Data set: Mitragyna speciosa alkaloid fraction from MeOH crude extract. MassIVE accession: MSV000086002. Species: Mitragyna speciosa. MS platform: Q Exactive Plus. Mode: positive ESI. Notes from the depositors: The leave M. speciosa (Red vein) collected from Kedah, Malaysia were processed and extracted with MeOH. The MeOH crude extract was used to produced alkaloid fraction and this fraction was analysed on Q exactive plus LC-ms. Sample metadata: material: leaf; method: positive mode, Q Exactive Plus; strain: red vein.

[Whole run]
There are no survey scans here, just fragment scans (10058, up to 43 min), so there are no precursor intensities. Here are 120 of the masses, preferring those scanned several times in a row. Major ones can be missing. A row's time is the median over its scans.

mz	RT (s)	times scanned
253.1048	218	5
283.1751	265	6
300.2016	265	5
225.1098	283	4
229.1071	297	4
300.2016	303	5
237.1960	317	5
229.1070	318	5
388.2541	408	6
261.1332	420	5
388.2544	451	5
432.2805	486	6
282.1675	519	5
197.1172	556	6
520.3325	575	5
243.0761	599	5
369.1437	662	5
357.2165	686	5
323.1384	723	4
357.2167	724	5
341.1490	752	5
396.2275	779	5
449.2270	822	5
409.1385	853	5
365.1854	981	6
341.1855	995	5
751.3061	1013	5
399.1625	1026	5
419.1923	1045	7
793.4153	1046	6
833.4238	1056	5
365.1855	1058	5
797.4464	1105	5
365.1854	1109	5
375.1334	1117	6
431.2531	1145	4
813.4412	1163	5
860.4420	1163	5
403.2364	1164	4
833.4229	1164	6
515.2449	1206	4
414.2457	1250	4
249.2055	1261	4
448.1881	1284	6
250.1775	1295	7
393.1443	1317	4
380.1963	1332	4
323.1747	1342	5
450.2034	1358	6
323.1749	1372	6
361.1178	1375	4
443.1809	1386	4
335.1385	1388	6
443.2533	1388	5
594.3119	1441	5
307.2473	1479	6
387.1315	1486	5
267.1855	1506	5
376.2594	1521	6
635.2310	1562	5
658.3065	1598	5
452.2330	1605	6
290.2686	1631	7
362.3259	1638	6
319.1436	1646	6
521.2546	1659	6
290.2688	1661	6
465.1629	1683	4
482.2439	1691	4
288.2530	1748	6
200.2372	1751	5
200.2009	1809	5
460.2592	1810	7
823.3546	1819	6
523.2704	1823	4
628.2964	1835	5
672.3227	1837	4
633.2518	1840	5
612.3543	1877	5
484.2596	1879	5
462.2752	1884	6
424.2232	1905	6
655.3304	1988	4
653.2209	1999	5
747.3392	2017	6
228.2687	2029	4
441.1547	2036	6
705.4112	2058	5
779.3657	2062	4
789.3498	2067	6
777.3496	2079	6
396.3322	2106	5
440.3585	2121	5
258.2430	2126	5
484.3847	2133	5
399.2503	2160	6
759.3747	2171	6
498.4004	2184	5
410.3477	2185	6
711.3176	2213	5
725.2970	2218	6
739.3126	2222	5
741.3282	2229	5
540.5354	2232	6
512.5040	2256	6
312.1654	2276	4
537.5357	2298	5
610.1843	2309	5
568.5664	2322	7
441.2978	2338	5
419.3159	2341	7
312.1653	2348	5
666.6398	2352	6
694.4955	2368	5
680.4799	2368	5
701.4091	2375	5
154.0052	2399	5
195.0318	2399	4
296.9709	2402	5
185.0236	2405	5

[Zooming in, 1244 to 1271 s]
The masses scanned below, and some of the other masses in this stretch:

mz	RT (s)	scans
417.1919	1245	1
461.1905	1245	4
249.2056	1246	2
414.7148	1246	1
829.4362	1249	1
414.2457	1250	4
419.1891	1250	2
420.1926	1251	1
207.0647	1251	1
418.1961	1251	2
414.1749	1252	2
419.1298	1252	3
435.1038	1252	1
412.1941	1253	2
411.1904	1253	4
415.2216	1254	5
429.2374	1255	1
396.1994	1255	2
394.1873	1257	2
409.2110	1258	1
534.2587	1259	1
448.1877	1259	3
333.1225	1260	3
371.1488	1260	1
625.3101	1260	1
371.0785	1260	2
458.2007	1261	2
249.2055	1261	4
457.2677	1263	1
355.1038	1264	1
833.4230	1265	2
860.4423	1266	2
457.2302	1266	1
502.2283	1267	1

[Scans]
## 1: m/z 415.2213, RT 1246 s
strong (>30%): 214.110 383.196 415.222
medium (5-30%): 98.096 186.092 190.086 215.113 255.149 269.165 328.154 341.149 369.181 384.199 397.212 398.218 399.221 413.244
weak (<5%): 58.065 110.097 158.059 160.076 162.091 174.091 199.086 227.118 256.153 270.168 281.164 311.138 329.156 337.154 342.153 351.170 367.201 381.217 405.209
Neutral losses: H2O to 397.212, CH4O to 383.196, C6H10O4 to 269.165. Assigned ions: 397.212 C23H29N2O4+, 383.196 C22H27N2O4+, 341.149 C19H21N2O4+, 269.165 C17H21N2O+, 255.149 C16H19N2O+, 98.096 C6H12N+. [M+H]+ of C23H30N2O5; a weak lead is 7-Hydroxymitragynine, CCC1CN2CCC3(O)C(=Nc4cccc(OC)c43)C2CC1C(=COC)C(=O)OC or something close to it. Class: Corynanthean-type alkaloids.

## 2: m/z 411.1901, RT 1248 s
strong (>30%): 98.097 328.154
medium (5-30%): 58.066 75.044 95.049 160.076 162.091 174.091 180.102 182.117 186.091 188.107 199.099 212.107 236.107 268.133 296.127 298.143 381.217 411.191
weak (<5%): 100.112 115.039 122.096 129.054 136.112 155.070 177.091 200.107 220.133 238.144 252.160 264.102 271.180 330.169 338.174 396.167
Best ion formula, uncertain: C23H27N2O5+. Another ion of the same compound would help confirm this.

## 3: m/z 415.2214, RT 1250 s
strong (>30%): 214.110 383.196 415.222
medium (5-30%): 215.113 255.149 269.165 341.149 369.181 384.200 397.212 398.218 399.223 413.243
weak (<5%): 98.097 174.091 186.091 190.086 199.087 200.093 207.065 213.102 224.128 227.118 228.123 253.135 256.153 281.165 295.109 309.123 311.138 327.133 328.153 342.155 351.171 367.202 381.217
Neutral losses: H2O to 397.212, CH4O to 383.196, C6H10O4 to 269.165. Peaks explained: 397.212 C23H29N2O4+, 383.196 C22H27N2O4+, 255.149 C16H19N2O+. [M+H]+ of C23H30N2O5; a weak lead is 7-Hydroxymitragynine, CCC1CN2CCC3(O)C(=Nc4cccc(OC)c43)C2CC1C(=COC)C(=O)OC or something close to it. Class: Corynanthean-type alkaloids.

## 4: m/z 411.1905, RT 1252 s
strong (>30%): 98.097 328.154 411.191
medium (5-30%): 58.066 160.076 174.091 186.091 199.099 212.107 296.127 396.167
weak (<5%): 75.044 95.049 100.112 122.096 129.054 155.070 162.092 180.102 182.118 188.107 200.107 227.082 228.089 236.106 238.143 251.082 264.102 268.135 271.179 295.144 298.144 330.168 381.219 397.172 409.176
Small ions: 98.097 C6H12N+, 75.044 C3H7O2+, 58.066 C3H8N+. Formula candidates: C23H27N2O5+ 0.47. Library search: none.

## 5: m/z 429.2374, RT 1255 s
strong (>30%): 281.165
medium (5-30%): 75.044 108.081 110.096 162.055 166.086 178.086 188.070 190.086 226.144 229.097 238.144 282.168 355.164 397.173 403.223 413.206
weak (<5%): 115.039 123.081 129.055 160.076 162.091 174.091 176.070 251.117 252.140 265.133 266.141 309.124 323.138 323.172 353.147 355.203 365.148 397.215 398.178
Small ions: 110.096 C7H12N+, 108.081 C7H10N+, 75.044 C3H7O2+. Formula candidates: C24H33N2O5+ 0.33. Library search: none.

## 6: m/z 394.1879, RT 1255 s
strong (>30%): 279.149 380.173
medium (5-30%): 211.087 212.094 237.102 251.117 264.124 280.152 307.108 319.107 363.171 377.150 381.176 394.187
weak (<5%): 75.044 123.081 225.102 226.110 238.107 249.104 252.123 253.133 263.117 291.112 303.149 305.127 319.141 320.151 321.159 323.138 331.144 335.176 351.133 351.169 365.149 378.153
Fragment formulas: 380.173 C20H22N5O3+, 279.149 C18H19N2O+. Best ion formula, uncertain: C21H24N5O3+.

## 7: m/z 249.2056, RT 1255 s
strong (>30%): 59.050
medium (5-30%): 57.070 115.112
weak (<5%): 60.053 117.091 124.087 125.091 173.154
Assigned ions: 115.112 C7H15O+, 59.050 C3H7O+, 57.070 C4H9+. Likely formula C13H28O4 ([M+H]+, ion C13H29O4+). Class: Organooxygen compounds.
Ranked candidates for C13H28O4 [M+H]+:
  11% Tri(propylene glycol) butyl ether, CCCCOCC(C)OCC(C)OCC(C)O
  4% 2-[2-(2-butoxypropoxy)propoxy]propan-1-ol, CCCCOC(C)COC(C)COC(C)CO
  3% 3-[3-(3-butoxypropoxy)propoxy]propan-1-ol, CCCCOCCCOCCCOCCCO
  82% none of these

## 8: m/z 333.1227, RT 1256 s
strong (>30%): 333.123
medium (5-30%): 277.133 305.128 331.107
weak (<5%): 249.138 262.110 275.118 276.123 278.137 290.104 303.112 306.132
Neutral losses: CO to 305.128. Assigned product ions: 305.128 C19H17N2O2+, 277.133 C18H17N2O+, 275.118 C18H15N2O+. Best ion formula, uncertain: C20H17N2O3+.

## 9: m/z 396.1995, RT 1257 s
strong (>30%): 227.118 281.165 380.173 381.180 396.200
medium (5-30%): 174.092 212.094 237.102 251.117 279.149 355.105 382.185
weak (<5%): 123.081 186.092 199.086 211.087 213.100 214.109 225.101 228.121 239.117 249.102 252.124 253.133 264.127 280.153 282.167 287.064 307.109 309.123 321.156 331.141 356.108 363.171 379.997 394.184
Likely formula C23H26N2O4 ([M+H]+, ion C23H27N2O4+). What was isolated is the M+1 isotope of that ion.

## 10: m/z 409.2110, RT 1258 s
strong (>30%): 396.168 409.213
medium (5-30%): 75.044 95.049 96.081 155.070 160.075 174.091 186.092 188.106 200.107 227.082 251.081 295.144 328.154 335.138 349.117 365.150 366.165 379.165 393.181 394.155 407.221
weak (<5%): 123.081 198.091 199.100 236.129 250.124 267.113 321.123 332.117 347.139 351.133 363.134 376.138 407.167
Small ions: 123.081 C8H11O+, 96.081 C6H10N+, 75.044 C3H7O2+. Formula: undetermined. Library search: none.

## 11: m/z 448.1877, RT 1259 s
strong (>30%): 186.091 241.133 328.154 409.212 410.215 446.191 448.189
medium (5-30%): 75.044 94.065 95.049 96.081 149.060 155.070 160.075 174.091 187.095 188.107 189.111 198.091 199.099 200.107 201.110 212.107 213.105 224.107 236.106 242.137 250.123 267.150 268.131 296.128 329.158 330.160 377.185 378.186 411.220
Small ions: 96.081 C6H10N+, 94.065 C6H8N+, 75.044 C3H7O2+. Formula: undetermined. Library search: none.

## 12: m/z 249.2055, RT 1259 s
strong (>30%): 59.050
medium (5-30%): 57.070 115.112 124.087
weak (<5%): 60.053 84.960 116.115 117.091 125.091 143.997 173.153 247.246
Fragment formulas: 59.050 C3H7O+, 57.070 C4H9+. Likely formula C13H28O4 ([M+H]+, ion C13H29O4+). Class: Organooxygen compounds.
Ranked candidates for C13H28O4 [M+H]+:
  11% Tri(propylene glycol) butyl ether, CCCCOCC(C)OCC(C)OCC(C)O
  4% 2-[2-(2-butoxypropoxy)propoxy]propan-1-ol, CCCCOC(C)COC(C)COC(C)CO
  3% 3-[3-(3-butoxypropoxy)propoxy]propan-1-ol, CCCCOCCCOCCCOCCCO
  82% none of these

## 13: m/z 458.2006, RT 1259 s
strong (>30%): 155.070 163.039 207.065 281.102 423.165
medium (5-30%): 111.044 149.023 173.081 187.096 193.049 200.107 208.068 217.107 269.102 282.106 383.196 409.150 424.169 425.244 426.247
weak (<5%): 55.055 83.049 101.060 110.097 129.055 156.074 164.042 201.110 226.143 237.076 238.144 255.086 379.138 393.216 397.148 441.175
Fragments: 281.102 C14H17O6+, 207.065 C11H11O4+. Likely formula C21H28O10 ([M+NH4]+, ion C21H32NO10+).

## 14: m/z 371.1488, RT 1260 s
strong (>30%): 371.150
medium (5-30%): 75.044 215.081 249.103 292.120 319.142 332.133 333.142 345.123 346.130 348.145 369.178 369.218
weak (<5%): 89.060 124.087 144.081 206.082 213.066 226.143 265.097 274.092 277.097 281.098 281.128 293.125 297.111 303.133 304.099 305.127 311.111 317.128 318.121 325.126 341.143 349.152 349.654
Small ions: 144.081 C10H10N+, 89.060 C4H9O2+, 75.044 C3H7O2+. Commonly read as 89.060 (polyethylene glycol unit), though other structures fit. Formula: undetermined. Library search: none.

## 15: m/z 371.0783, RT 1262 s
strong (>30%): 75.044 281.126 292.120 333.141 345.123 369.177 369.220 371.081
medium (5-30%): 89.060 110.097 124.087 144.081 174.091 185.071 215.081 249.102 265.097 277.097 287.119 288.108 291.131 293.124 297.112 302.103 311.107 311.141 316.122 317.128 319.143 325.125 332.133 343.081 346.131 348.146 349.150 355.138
Best ion formula, uncertain: C20H16KN2O3+. Another ion of the same compound would help confirm this.

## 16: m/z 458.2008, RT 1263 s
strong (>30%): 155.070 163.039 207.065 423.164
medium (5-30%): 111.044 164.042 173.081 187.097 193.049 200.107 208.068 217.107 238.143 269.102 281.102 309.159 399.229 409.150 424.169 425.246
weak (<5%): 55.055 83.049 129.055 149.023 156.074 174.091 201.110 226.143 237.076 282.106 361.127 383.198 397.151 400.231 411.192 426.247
Likely formula C21H28O10 ([M+NH4]+, ion C21H32NO10+).

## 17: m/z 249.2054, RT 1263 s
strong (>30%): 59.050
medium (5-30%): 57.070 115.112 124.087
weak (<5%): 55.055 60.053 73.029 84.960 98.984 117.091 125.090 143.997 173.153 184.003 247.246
Fragments: 117.091 C6H13O2+, 115.112 C7H15O+, 59.050 C3H7O+, 57.070 C4H9+. Likely formula C13H28O4 ([M+H]+, ion C13H29O4+). Class: Organooxygen compounds.
Ranked candidates for C13H28O4 [M+H]+:
  11% Tri(propylene glycol) butyl ether, CCCCOCC(C)OCC(C)OCC(C)O
  4% 2-[2-(2-butoxypropoxy)propoxy]propan-1-ol, CCCCOC(C)COC(C)COC(C)CO
  3% 3-[3-(3-butoxypropoxy)propoxy]propan-1-ol, CCCCOCCCOCCCOCCCO
  82% none of these

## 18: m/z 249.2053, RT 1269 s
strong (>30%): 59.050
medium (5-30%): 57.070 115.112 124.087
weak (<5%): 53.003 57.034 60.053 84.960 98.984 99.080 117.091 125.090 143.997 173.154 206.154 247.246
Assigned product ions: 115.112 C7H15O+, 59.050 C3H7O+, 57.070 C4H9+. Likely formula C13H28O4 ([M+H]+, ion C13H29O4+). Class: Organooxygen compounds.
Ranked candidates for C13H28O4 [M+H]+:
  11% Tri(propylene glycol) butyl ether, CCCCOCC(C)OCC(C)OCC(C)O
  4% 2-[2-(2-butoxypropoxy)propoxy]propan-1-ol, CCCCOC(C)COC(C)COC(C)CO
  3% 3-[3-(3-butoxypropoxy)propoxy]propan-1-ol, CCCCOCCCOCCCOCCCO
  82% none of these

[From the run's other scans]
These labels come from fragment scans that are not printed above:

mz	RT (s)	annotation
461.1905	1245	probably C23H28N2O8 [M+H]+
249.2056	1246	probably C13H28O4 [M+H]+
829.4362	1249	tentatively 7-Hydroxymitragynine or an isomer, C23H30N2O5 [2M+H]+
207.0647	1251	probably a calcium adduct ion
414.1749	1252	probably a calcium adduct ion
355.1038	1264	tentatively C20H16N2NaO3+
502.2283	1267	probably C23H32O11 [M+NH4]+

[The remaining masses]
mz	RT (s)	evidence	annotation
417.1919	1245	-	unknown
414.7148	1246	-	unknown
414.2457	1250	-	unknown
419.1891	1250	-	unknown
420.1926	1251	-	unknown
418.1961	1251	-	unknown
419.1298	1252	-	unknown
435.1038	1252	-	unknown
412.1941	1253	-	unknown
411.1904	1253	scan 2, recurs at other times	tentatively C23H27N2O5+ (perhaps background, or a peak's tail)
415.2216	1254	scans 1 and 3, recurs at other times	tentatively 7-Hydroxymitragynine or an isomer, C23H30N2O5 [M+H]+ (perhaps background, or a peak's tail)
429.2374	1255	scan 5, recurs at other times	unknown (perhaps background, or a peak's tail)
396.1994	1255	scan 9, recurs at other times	perhaps an isotope peak of C23H27N2O4+ (perhaps background, or a peak's tail)
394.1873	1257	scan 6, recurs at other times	tentatively C21H24N5O3+ (perhaps background, or a peak's tail)
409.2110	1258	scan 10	unknown
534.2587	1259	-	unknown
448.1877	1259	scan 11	unknown
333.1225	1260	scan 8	tentatively C20H17N2O3+
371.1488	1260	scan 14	unknown
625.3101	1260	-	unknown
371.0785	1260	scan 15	tentatively C20H16KN2O3+
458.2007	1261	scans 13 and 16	probably C21H28O10 [M+NH4]+
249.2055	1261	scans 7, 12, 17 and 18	probably C13H28O4 [M+H]+
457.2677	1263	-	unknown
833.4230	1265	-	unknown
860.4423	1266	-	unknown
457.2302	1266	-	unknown